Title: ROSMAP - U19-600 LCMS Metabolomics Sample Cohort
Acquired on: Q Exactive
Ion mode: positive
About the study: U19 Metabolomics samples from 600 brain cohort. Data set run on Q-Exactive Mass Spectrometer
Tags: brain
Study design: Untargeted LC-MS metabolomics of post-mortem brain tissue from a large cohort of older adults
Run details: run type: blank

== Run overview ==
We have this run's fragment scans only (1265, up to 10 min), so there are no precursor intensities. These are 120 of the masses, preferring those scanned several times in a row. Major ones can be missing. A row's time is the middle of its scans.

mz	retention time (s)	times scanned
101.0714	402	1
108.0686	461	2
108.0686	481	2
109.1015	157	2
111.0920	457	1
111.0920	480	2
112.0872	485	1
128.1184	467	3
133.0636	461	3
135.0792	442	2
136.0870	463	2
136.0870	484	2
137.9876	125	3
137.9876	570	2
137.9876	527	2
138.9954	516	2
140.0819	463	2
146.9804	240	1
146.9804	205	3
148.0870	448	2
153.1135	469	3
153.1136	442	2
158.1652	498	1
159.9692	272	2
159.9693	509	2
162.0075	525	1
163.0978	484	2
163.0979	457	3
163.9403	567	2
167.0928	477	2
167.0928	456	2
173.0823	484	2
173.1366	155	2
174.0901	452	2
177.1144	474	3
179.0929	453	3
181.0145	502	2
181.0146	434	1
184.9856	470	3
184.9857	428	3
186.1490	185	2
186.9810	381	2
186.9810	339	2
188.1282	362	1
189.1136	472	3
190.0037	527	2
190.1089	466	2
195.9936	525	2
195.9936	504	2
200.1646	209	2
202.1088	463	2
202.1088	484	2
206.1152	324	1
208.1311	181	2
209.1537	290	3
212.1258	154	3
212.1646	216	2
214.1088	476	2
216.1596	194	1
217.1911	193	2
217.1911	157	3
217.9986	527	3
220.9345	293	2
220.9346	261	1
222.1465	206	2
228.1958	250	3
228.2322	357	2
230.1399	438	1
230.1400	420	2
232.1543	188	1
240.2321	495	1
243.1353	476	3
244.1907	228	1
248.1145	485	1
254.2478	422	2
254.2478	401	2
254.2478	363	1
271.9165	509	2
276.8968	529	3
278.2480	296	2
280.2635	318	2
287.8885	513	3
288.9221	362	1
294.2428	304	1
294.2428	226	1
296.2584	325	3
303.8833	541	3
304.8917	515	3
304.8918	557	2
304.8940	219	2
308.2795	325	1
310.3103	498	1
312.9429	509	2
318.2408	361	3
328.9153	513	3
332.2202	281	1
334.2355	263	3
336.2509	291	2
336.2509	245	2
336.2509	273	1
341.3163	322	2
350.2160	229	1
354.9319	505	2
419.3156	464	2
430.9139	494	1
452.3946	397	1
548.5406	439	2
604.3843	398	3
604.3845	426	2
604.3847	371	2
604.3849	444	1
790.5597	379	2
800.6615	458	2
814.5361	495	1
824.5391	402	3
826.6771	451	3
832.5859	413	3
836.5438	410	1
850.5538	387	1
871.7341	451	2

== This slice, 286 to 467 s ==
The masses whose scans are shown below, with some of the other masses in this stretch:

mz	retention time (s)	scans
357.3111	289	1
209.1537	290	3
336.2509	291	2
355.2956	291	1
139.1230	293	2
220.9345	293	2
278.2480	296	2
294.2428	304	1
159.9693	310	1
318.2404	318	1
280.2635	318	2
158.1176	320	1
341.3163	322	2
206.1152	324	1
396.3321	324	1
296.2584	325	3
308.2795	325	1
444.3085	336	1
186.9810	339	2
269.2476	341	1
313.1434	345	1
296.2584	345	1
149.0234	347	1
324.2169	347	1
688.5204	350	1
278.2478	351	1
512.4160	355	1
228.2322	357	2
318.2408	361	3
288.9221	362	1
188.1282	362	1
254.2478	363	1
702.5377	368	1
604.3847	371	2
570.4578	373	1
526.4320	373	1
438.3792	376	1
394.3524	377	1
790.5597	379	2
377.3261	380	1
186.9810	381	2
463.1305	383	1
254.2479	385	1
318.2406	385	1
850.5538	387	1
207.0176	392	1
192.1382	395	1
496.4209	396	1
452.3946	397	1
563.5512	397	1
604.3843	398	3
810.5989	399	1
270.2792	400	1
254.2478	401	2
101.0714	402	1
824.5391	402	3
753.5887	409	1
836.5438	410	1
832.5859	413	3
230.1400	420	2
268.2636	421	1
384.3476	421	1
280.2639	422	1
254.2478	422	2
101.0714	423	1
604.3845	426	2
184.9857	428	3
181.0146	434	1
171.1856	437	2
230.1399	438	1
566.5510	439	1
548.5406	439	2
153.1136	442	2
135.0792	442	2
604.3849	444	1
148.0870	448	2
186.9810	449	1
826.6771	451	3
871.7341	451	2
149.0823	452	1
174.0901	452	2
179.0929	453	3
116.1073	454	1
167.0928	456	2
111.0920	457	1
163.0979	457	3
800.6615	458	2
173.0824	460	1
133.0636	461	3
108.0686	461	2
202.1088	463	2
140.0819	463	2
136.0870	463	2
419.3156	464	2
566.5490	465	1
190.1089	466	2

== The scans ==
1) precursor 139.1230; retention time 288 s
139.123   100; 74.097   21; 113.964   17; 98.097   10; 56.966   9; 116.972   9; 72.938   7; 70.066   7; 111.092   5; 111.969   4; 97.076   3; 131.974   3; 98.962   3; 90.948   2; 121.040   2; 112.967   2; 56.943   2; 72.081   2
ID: Best ion formula, uncertain: C8H15N2+. This spectrum alone may not be enough to confirm it.

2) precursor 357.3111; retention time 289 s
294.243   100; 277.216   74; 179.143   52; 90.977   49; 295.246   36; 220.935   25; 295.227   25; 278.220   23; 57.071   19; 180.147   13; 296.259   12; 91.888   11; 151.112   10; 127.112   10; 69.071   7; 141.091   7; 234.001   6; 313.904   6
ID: Best ion formula, uncertain: C20H41N2O3+. This ion alone may not settle the call. Much of the strong signal is not assigned to this ion.

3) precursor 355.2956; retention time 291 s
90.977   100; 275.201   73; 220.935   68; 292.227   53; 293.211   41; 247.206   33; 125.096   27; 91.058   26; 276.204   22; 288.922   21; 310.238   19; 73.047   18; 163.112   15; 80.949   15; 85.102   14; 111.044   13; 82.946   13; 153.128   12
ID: Mass differences fit C2H7N to 310.238.

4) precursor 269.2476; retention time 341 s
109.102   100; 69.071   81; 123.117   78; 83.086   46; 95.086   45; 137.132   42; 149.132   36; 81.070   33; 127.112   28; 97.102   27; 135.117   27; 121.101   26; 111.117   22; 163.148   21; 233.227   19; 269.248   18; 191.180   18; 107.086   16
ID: Ion C17H33O2+, likely [M+H]+ of C17H32O2; structure open.
Ranked candidates for C17H32O2 [M+H]+: CC(O)CC1C(C)(O)CCC2C(C)(C)CCCC21C 0.16; other 0.84
Assigned peaks: 269.248 C17H33O2+ (precursor); 233.227 C17H29+ (2 H2O lost); 191.180 C14H23+; 137.132 C10H17+; 135.117 C10H15+; 127.112 C8H15O+; 123.117 C9H15+; 121.101 C9H13+; 111.117 C8H15+; 109.102 C8H13+; 107.086 C8H11+; 97.102 C7H13+; 95.086 C7H11+; 83.086 C6H11+; 81.070 C6H9+; 69.071 C5H9+

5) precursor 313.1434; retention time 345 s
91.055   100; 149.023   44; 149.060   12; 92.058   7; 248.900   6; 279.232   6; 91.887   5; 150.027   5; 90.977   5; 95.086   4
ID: [M+H]+ of C19H20O4: Benzyl butyl phthalate, CCCCOC(=O)c1ccccc1C(=O)OCc1ccccc1, or an isomer much like it.
Assigned peaks: 149.060 C9H9O2+; 149.023 C8H5O3+; 95.086 C7H11+; 91.055 C7H7+

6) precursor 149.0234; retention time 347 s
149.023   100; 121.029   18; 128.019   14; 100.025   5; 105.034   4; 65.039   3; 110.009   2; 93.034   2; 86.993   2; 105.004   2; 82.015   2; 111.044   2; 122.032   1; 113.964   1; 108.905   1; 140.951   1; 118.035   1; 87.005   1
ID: Ion formula C8H5O3+; adduct and structure open. Possibly formed in the source.
Assigned peaks: 149.023 C8H5O3+ (precursor); 121.029 C7H5O2+ (CO lost); 105.034 C7H5O+ (CO2 lost); 93.034 C6H5O+ (C2O2 lost); 65.039 C5H5+ (C3O3 lost)

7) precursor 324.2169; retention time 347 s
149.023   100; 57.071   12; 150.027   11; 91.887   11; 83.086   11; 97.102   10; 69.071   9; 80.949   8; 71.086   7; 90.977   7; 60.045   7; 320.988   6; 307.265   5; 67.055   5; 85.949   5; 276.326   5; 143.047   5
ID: Ion C18H30NO4+, likely [M+NH4]+ of C18H26O4; structure open.
Ranked candidates for C18H26O4 [M+NH4]+: Dipentyl phthalate, CCCCCOC(=O)c1ccccc1C(=O)OCCCCC 0.14; Monoisodecyl phthalate, CC(C)CCCCCCCOC(=O)c1ccccc1C(=O)O 0.03; other 0.83
Assigned peaks: 149.023 C8H5O3+; 97.102 C7H13+; 83.086 C6H11+; 71.086 C5H11+; 69.071 C5H9+; 67.055 C5H7+; 57.071 C4H9+

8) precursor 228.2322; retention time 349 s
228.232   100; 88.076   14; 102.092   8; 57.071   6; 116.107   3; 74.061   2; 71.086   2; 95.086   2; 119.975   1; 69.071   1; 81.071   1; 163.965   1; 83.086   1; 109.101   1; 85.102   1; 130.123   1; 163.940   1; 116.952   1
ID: [M+H]+ of C14H29NO: Tetradecanamide, CCCCCCCCCCCCCC(N)=O, or an isomer much like it.
Assigned peaks: 228.232 C14H30NO+ (precursor); 130.123 C7H16NO+ (C7H14 lost); 116.107 C6H14NO+; 109.101 C8H13+; 102.092 C5H12NO+; 95.086 C7H11+; 88.076 C4H10NO+; 85.102 C6H13+; 83.086 C6H11+; 81.071 C6H9+; 74.061 C3H8NO+; 71.086 C5H11+; 69.071 C5H9+; 57.071 C4H9+

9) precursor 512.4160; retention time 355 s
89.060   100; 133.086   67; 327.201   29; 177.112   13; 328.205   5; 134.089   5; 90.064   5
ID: Ion C26H58NO8+, likely [M+NH4]+ of C26H54O8; structure open.
Assigned peaks: 327.201 C14H31O8+; 177.112 C8H17O4+; 133.086 C6H13O3+; 89.060 C4H9O2+

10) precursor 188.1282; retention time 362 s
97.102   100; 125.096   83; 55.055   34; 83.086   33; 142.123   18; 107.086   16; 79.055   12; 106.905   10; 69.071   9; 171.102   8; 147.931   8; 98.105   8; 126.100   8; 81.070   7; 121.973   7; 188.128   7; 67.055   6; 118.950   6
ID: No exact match. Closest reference: Azelaic acid, O=C(O)CCCCCCCC(=O)O ([M+H]+ 189.1121), shifted by -0.9840 (+HN -O). That gives C9H17NO3 ([M+H]+). Likely change: O replaced by NH (such as acid to amide). The formula is firmer than the structure.
Assigned peaks: 188.128 C9H18NO3+ (precursor); 171.102 C9H15O3+ (NH3 lost); 142.123 C8H16NO+ (CH2O2 lost); 125.096 C8H13O+ (CH5NO2 lost); 107.086 C8H11+; 97.102 C7H13+ (C2H5NO3 lost); 83.086 C6H11+; 81.070 C6H9+; 79.055 C6H7+; 69.071 C5H9+; 67.055 C5H7+; 55.055 C4H7+

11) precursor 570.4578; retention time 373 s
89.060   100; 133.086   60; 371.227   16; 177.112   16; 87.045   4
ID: Ion C29H64NO9+, likely [M+NH4]+ of C29H60O9; structure open.
Ranked candidates for C29H60O9 [M+NH4]+: CCCCCCCCCCCC(C)OCCOCCOCCOCCOCCOCCOCCOCCO 0.26; CCCCCCCCCCCCCOCCOCCOCCOCCOCCOCCOCCOCCO 0.14; CCCCCCCCCCC(CC)OCCOCCOCCOCCOCCOCCOCCOCCO (in silico) 0.04; CCCCCCC(CCCCCC)OCCOCCOCCOCCOCCOCCOCCOCCO (in silico) 0.03; other 0.53
Assigned peaks: 371.227 C16H35O9+; 177.112 C8H17O4+; 133.086 C6H13O3+; 89.060 C4H9O2+; 87.045 C4H7O2+

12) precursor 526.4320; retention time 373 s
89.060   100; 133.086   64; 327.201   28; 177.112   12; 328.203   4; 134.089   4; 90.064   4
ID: Ion C27H60NO8+, likely [M+NH4]+ of C27H56O8; structure open. Likely class: Organooxygen compounds.
Ranked candidates for C27H56O8 [M+NH4]+: CCCCCCCCCCCCCOCCOCCOCCOCCOCCOCCOCCO 0.19; CCCCCCCCCCCC(C)OCCOCCOCCOCCOCCOCCOCCO (in silico) 0.10; other 0.71
Assigned peaks: 327.201 C14H31O8+

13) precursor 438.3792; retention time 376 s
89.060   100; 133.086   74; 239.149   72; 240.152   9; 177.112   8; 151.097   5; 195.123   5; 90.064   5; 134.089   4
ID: Ion C23H52NO6+, likely [M+NH4]+ of C23H48O6; structure open.
Ranked candidates for C23H48O6 [M+NH4]+: 2-[2-[2-[2-(2-tridecoxyethoxy)ethoxy]ethoxy]ethoxy]ethanol, CCCCCCCCCCCCCOCCOCCOCCOCCOCCO 0.13; CCCCCCCCCCCC(C)OCCOCCOCCOCCOCCO (in silico) 0.08; CCCCCCCC(CCCCC)OCCOCCOCCOCCOCCO 0.03; other 0.76
Assigned peaks: 239.149 C10H23O6+; 195.123 C8H19O5+; 151.097 C6H15O4+

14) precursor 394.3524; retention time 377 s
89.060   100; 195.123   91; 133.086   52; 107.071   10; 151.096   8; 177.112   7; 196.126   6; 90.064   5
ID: Ion C21H48NO5+, likely [M+NH4]+ of C21H44O5; structure open.
Ranked candidates for C21H44O5 [M+NH4]+: 2-[2-[2-(2-tridecoxyethoxy)ethoxy]ethoxy]ethanol, CCCCCCCCCCCCCOCCOCCOCCOCCO 0.13; 2-[2-[2-(2-tridecan-7-yloxyethoxy)ethoxy]ethoxy]ethanol, CCCCCCC(CCCCCC)OCCOCCOCCOCCO 0.06; CCCCCCCCCCCC(C)OCCOCCOCCOCCO (in silico) 0.04; other 0.77
Assigned peaks: 195.123 C8H19O5+; 151.096 C6H15O4+; 107.071 C4H11O3+

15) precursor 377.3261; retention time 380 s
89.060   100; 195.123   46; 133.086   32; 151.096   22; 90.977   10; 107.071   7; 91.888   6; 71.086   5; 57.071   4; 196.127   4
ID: Appears at about the same time as scan 14, and together they fit one molecule, C21H44O5, as [M+NH4]+ there and [M+H]+ here. That would make the ion C21H45O5+.
Ranked candidates for C21H44O5 [M+H]+: 2-[2-[2-(2-tridecoxyethoxy)ethoxy]ethoxy]ethanol, CCCCCCCCCCCCCOCCOCCOCCOCCO 0.46; 2-[2-[2-[2-(11-methyldodecoxy)ethoxy]ethoxy]ethoxy]ethanol, CC(C)CCCCCCCCCCOCCOCCOCCOCCO 0.03; other 0.51
Assigned peaks: 195.123 C8H19O5+; 151.096 C6H15O4+; 107.071 C4H11O3+; 71.086 C5H11+; 57.071 C4H9+

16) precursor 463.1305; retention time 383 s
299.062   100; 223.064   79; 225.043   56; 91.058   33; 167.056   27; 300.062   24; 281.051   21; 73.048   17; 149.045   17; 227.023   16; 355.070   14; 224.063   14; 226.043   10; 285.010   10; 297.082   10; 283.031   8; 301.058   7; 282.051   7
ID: C23H25F3N2O5S, [M+H-2H2O]+, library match (level 2). SMILES CC1CN(c2ccc(OC(F)(F)F)cc2)CC(C)N1S(=O)(=O)c1cccc2c1CC(C(=O)O)C2.
Assigned peaks: 355.070 C19H10F3N2O2+; 299.062 C16H13NO3S+•; 297.082 C20H10FN2+; 281.051 C16H11NO2S+•; 91.058 C4H11S+

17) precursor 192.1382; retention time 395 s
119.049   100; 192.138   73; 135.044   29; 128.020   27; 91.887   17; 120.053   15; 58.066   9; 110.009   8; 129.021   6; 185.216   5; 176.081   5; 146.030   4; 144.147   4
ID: Ion formula C12H18NO+; adduct and structure open.
Assigned peaks: 192.138 C12H18NO+ (precursor); 119.049 C8H7O+ (C4H11N lost); 58.066 C3H8N+

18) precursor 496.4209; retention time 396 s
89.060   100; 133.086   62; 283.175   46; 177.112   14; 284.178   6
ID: Ion C26H58NO7+, likely [M+NH4]+ of C26H54O7; structure open.
Assigned peaks: 283.175 C12H27O7+

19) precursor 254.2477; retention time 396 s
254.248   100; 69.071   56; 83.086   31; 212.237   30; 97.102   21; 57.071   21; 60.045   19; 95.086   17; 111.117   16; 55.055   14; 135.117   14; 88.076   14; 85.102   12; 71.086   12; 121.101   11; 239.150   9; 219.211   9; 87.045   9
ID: Ion formula C16H32NO+; adduct and structure open.
Ranked candidates: N-[(Z)-tetradec-9-enyl]acetamide, CCCCC=CCCCCCCCCNC(C)=O as [M+H]+ 0.12; N-(3-hydroxytetradecan-2-yl)acetamide, CCCCCCCCCCCC(O)C(C)NC(C)=O as [M+H-H2O]+ 0.07; other 0.81
Assigned peaks: 254.248 C16H32NO+ (precursor); 219.211 C16H27+ (H2O + NH3 lost); 212.237 C14H30N+ (C2H2O lost); 135.117 C10H15+; 121.101 C9H13+; 111.117 C8H15+; 97.102 C7H13+; 95.086 C7H11+; 88.076 C4H10NO+; 85.102 C6H13+; 83.086 C6H11+; 71.086 C5H11+; 69.071 C5H9+; 60.045 C2H6NO+; 57.071 C4H9+; 55.055 C4H7+

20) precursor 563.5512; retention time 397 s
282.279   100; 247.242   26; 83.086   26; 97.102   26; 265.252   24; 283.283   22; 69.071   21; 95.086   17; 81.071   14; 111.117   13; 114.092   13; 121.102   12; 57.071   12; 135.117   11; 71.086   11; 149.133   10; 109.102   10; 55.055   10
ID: Ion formula C36H71N2O2+; adduct and structure open. Likely class: Fatty Acyls.
Assigned peaks: 282.279 C18H36NO+; 247.242 C18H31+; 149.133 C11H17+; 135.117 C10H15+; 121.102 C9H13+; 114.092 C6H12NO+; 111.117 C8H15+; 109.102 C8H13+; 97.102 C7H13+; 95.086 C7H11+; 83.086 C6H11+; 81.071 C6H9+; 71.086 C5H11+; 69.071 C5H9+; 57.071 C4H9+; 55.055 C4H7+

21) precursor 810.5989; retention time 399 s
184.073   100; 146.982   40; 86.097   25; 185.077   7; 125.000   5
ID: Ion C46H85NO8P+, likely [M+H]+ of C46H84NO8P; structure open.
Assigned peaks: 184.073 C5H15NO4P+; 125.000 C2H6O4P+; 86.097 C5H12N+

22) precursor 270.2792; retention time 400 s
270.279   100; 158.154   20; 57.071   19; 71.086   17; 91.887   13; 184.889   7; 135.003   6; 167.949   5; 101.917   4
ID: Ion C17H36NO+, likely [M+H]+ of C17H35NO; structure open.
Ranked candidates for C17H35NO [M+H]+: N-octylnonanamide, CCCCCCCCNC(=O)CCCCCCCC 0.14; N,N-bis(2-ethylhexyl)formamide, CCCCC(CC)CN(C=O)CC(CC)CCCC 0.12; N,N-dioctylformamide, CCCCCCCCN(C=O)CCCCCCCC 0.04; 7-methyl-N-octyloctanamide, CCCCCCCCNC(=O)CCCCCC(C)C 0.04; other 0.66
Assigned peaks: 270.279 C17H36NO+ (precursor); 158.154 C9H20NO+; 71.086 C5H11+; 57.071 C4H9+

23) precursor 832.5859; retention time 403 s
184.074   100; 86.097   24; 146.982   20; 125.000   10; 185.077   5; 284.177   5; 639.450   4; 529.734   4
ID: Ion C48H83NO8P+, likely [M+H]+ of C48H82NO8P; structure open.
Assigned peaks: 184.074 C5H15NO4P+; 125.000 C2H6O4P+; 86.097 C5H12N+

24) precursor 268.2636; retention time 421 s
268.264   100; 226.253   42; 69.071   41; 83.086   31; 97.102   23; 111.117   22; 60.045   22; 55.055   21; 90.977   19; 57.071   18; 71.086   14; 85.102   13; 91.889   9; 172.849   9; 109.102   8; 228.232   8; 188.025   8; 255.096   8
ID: Best ion formula, uncertain: C17H34NO+.
Assigned peaks: 268.264 C17H34NO+ (precursor); 228.232 C14H30NO+ (C3H4 lost); 226.253 C15H32N+ (C2H2O lost); 111.117 C8H15+; 109.102 C8H13+; 97.102 C7H13+; 85.102 C6H13+; 83.086 C6H11+; 71.086 C5H11+; 69.071 C5H9+; 60.045 C2H6NO+; 57.071 C4H9+; 55.055 C4H7+

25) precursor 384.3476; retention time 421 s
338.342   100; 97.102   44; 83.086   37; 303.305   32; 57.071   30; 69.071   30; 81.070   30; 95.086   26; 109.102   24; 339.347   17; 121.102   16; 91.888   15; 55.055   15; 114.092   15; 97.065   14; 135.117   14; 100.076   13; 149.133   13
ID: Ion C23H46NO3+, likely [M+H]+ of C23H45NO3; structure open.
Ranked candidates for C23H45NO3 [M+H]+: 23-amino-23-oxotricosanoic acid, NC(=O)CCCCCCCCCCCCCCCCCCCCCC(=O)O 0.26; other 0.74
Assigned peaks: 338.342 C22H44NO+ (CH2O2 lost); 303.305 C22H39+; 149.133 C11H17+; 135.117 C10H15+; 121.102 C9H13+; 114.092 C6H12NO+; 109.102 C8H13+; 100.076 C5H10NO+; 97.102 C7H13+; 97.065 C6H9O+; 95.086 C7H11+; 83.086 C6H11+; 81.070 C6H9+; 69.071 C5H9+; 57.071 C4H9+; 55.055 C4H7+

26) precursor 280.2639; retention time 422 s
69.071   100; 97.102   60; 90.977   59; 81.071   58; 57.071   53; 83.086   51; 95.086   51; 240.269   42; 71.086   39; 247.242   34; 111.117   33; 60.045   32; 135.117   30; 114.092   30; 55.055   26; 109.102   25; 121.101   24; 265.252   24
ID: Ion formula C18H34NO+; adduct and structure open.
Assigned peaks: 135.117 C10H15+; 121.101 C9H13+; 114.092 C6H12NO+; 111.117 C8H15+; 109.102 C8H13+; 97.102 C7H13+; 95.086 C7H11+; 83.086 C6H11+; 81.071 C6H9+; 71.086 C5H11+; 69.071 C5H9+; 60.045 C2H6NO+; 57.071 C4H9+; 55.055 C4H7+

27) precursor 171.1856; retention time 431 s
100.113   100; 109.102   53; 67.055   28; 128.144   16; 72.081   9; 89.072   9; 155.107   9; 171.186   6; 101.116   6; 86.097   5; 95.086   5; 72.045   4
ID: Ion C10H23N2+, likely [M+H]+ of C10H22N2; structure open.
Assigned peaks: 171.186 C10H23N2+ (precursor); 128.144 C8H18N+ (C2H5N lost); 100.113 C6H14N+ (C4H9N lost); 86.097 C5H12N+ (C5H11N lost); 72.081 C4H10N+ (C6H13N lost); 67.055 C5H7+

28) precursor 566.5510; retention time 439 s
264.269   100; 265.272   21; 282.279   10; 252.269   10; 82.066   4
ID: Lipid: Cer 18:1;O2/18:0 (C36H71NO3, [M+H]+).
Assigned peaks: 282.279 C18H36NO+; 264.269 C18H34N+; 252.269 C17H34N+; 82.066 C5H8N+

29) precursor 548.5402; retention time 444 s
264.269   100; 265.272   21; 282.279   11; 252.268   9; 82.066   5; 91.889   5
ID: Cer 18:1;O2/18:0, C36H71NO3, [M+H-H2O]+; ceramide by its class-specific fragments.
Assigned peaks: 282.279 C18H36NO+; 264.269 C18H34N+; 82.066 C5H8N+

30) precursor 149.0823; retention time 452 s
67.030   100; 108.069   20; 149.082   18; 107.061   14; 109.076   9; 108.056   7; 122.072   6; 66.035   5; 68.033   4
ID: Ion formula C7H9N4+; adduct and structure open.
Assigned peaks: 149.082 C7H9N4+ (precursor); 122.072 C6H8N3+ (HCN lost); 109.076 C6H9N2+ (CN2 lost); 108.069 C6H8N2+•; 108.056 C5H6N3+ (C2H3N lost); 107.061 C6H7N2+ (CH2N2 lost); 67.030 C3H3N2+ (C4H6N2 lost); 66.035 C4H4N+ (C3H5N3 lost)

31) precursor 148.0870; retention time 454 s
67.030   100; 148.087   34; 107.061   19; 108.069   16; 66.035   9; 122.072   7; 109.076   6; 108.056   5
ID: Ion formula C8H10N3+; adduct and structure open.
Ranked candidates for C8H9N3 [M+H]+: 5,7-dimethylimidazo[1,2-a]pyrimidine, Cc1cc(C)n2ccnc2n1 0.19; other 0.81
Assigned peaks: 148.087 C8H10N3+ (precursor); 122.072 C6H8N3+ (C2H2 lost); 109.076 C6H9N2+ (C2HN lost); 108.069 C6H8N2+•; 108.056 C5H6N3+ (C3H4 lost); 107.061 C6H7N2+ (C2H3N lost); 67.030 C3H3N2+ (C5H7N lost); 66.035 C4H4N+ (C4H6N2 lost)

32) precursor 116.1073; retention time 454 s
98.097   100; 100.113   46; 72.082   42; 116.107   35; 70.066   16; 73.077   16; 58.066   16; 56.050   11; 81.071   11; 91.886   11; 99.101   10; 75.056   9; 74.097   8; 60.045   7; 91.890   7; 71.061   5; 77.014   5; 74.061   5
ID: Ion formula C6H14NO+; adduct and structure open.
Assigned peaks: 116.107 C6H14NO+ (precursor); 98.097 C6H12N+ (H2O lost); 81.071 C6H9+ (H2O + NH3 lost); 74.097 C4H12N+ (C2H2O lost); 74.061 C3H8NO+ (C3H6 lost); 72.082 C4H10N+ (C2H4O lost); 70.066 C4H8N+ (C2H6O lost); 60.045 C2H6NO+ (C4H8 lost); 58.066 C3H8N+ (C3H6O lost); 56.050 C3H6N+ (C3H8O lost)

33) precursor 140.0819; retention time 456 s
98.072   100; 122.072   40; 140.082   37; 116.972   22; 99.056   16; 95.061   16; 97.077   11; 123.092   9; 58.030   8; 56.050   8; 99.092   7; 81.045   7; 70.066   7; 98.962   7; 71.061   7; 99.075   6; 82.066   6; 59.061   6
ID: Ion C6H10N3O+, likely [M+H]+ of C6H9N3O; structure open.
Assigned peaks: 140.082 C6H10N3O+ (precursor); 122.072 C6H8N3+ (H2O lost); 99.056 C4H7N2O+ (C2H3N lost); 98.072 C4H8N3+ (C2H2O lost); 97.077 C5H9N2+ (HNCO lost); 95.061 C5H7N2+ (CH3NO lost); 82.066 C5H8N+ (CH2N2O lost); 81.045 C4H5N2+ (C2H5NO lost); 71.061 C3H7N2+ (C3H3NO lost); 70.066 C4H8N+ (C2H2N2O lost); 59.061 C2H7N2+ (C4H3NO lost); 58.030 C2H4NO+ (C4H6N2 lost); 56.050 C3H6N+ (C3H4N2O lost)

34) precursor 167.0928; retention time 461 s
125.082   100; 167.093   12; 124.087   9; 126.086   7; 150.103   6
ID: Ion C7H11N4O+, likely [M+H]+ of C7H10N4O; structure open.
Ranked candidates for C7H10N4O [M+H]+: CC(=O)Nc1nc(C)nc(C)n1 (in silico) 0.06; CC(=O)Nc1nnc(C)c(C)n1 (in silico) 0.05; N-[6-(methylamino)pyrimidin-4-yl]acetamide, CNc1cc(NC(C)=O)ncn1 0.04; other 0.85
Assigned peaks: 167.093 C7H11N4O+ (precursor); 125.082 C5H9N4+ (C2H2O lost); 124.087 C6H10N3+ (HNCO lost)

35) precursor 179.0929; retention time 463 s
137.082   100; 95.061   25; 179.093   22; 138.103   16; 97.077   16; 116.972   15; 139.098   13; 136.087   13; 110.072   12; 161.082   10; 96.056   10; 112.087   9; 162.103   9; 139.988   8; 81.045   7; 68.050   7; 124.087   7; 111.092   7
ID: Ion formula C8H11N4O+; adduct and structure open.
Assigned peaks: 179.093 C8H11N4O+ (precursor); 161.082 C8H9N4+ (H2O lost); 137.082 C6H9N4+ (C2H2O lost); 136.087 C7H10N3+ (HNCO lost); 124.087 C6H10N3+ (C2HNO lost); 112.087 C5H10N3+ (C3HNO lost); 111.092 C6H11N2+ (C2N2O lost); 110.072 C5H8N3+ (C3H3NO lost); 97.077 C5H9N2+ (C3H2N2O lost); 96.056 C4H6N3+ (C4H5NO lost); 95.061 C5H7N2+ (C3H4N2O lost); 81.045 C4H5N2+ (C4H6N2O lost); 68.050 C4H6N+

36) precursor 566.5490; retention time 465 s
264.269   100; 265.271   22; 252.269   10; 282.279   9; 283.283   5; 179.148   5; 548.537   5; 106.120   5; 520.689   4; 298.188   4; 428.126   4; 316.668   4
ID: Level 3: Cer 18:1;O2/18:0 | C36H71NO3 | [M+H]+.
Assigned peaks: 282.279 C18H36NO+; 264.269 C18H34N+; 252.269 C17H34N+

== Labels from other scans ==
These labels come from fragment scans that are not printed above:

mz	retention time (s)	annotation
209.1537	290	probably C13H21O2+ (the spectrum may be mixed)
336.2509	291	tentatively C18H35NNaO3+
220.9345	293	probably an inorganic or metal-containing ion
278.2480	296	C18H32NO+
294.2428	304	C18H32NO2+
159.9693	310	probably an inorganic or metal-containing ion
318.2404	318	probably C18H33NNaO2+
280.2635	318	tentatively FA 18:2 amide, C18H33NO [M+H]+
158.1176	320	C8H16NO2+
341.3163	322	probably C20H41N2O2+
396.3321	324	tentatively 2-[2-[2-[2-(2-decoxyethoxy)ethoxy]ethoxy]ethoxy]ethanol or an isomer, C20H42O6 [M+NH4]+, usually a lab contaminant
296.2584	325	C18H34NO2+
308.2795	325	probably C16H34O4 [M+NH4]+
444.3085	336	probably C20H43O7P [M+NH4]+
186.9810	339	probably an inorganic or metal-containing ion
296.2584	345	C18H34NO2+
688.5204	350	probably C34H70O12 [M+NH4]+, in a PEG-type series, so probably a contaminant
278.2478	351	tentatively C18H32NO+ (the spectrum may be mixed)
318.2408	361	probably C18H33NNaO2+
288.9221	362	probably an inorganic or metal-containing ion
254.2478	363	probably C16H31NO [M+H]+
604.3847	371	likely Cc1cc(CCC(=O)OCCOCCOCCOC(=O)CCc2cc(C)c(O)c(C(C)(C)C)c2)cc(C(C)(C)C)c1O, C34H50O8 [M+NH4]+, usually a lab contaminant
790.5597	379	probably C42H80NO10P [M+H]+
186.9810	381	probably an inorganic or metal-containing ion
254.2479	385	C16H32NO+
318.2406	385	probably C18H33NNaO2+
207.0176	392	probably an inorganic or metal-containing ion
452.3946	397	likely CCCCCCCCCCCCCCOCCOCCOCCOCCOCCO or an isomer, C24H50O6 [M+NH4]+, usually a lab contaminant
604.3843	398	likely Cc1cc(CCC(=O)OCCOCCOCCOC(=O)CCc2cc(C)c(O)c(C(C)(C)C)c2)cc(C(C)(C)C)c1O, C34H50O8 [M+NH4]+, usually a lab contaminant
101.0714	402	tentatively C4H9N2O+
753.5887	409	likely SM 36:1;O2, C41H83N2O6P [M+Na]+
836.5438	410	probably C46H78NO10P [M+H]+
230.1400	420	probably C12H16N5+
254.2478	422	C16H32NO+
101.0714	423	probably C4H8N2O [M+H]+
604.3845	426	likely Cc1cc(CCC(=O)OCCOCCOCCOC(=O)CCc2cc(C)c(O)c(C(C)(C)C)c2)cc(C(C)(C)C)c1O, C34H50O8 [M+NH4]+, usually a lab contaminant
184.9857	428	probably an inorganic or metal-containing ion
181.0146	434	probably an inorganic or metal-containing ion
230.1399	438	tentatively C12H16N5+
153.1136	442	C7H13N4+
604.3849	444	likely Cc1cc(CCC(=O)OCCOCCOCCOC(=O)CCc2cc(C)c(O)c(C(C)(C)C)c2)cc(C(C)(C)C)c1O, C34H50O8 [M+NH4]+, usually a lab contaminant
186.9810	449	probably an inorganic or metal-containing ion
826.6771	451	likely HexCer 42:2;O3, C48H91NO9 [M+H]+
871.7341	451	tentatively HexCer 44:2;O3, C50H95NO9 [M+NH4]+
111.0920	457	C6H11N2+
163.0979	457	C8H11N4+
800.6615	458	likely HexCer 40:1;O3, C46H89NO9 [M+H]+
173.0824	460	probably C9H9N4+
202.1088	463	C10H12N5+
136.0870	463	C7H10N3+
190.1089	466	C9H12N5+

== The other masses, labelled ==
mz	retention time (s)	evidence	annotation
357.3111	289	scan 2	tentatively C20H41N2O3+ (the spectrum may be mixed)
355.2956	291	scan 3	unknown
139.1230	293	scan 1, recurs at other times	tentatively C8H15N2+ (perhaps background, or a peak's tail)
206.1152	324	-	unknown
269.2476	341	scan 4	probably C17H32O2 [M+H]+
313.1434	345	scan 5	Benzyl butyl phthalate or an isomer, C19H20O4 [M+H]+, usually a lab contaminant
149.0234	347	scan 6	C8H5O3+
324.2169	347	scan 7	probably C18H26O4 [M+NH4]+
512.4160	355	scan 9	probably C26H54O8 [M+NH4]+, in a PEG-type series, so probably a contaminant
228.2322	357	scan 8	Tetradecanamide or an isomer, C14H29NO [M+H]+, usually a lab contaminant
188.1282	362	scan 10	probably C9H17NO3 [M+H]+
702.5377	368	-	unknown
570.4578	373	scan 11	probably C29H60O9 [M+NH4]+, in a PEG-type series, so probably a contaminant
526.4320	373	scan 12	probably C27H56O8 [M+NH4]+, in a PEG-type series, so probably a contaminant
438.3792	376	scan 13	probably C23H48O6 [M+NH4]+, in a PEG-type series, so probably a contaminant
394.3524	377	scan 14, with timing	probably [M+NH4]+ of the molecule that gives 377.3261 (C21H44O5)
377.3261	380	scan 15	probably C21H44O5 [M+H]+
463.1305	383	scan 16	putatively CC1CN(c2ccc(OC(F)(F)F)cc2)CC(C)N1S(=O)(=O)c1cccc2c1CC(C(=O)O)C2, C23H25F3N2O5S [M+H-2H2O]+
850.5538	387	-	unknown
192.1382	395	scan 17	C12H18NO+
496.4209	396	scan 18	probably C26H54O7 [M+NH4]+, in a PEG-type series, so probably a contaminant
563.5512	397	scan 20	C36H71N2O2+
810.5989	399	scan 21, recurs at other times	probably C46H84NO8P [M+H]+ (perhaps background, or a peak's tail)
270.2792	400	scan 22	probably C17H35NO [M+H]+
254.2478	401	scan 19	C16H32NO+
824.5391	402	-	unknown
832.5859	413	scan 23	probably C48H82NO8P [M+H]+
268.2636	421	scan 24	tentatively C17H34NO+
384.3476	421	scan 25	probably C23H45NO3 [M+H]+
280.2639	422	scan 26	C18H34NO+
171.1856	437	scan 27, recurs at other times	probably C10H22N2 [M+H]+ (perhaps background, or a peak's tail)
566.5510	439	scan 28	Cer 18:1;O2/18:0, C36H71NO3 [M+H]+
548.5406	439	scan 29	Cer 18:1;O2/18:0, C36H71NO3 [M+H-H2O]+
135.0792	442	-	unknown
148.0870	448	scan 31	C8H10N3+
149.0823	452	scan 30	C7H9N4+
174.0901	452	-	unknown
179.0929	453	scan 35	C8H11N4O+
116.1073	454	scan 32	C6H14NO+
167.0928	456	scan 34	probably C7H10N4O [M+H]+
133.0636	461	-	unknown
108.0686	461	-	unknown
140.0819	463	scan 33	probably C6H9N3O [M+H]+
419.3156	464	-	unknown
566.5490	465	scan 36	Cer 18:1;O2/18:0, C36H71NO3 [M+H]+

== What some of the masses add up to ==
- At 380 s, 2 masses probably come from one molecule, C21H44O5: 377.3261 [M+H]+ and 394.3524 [M+NH4]+.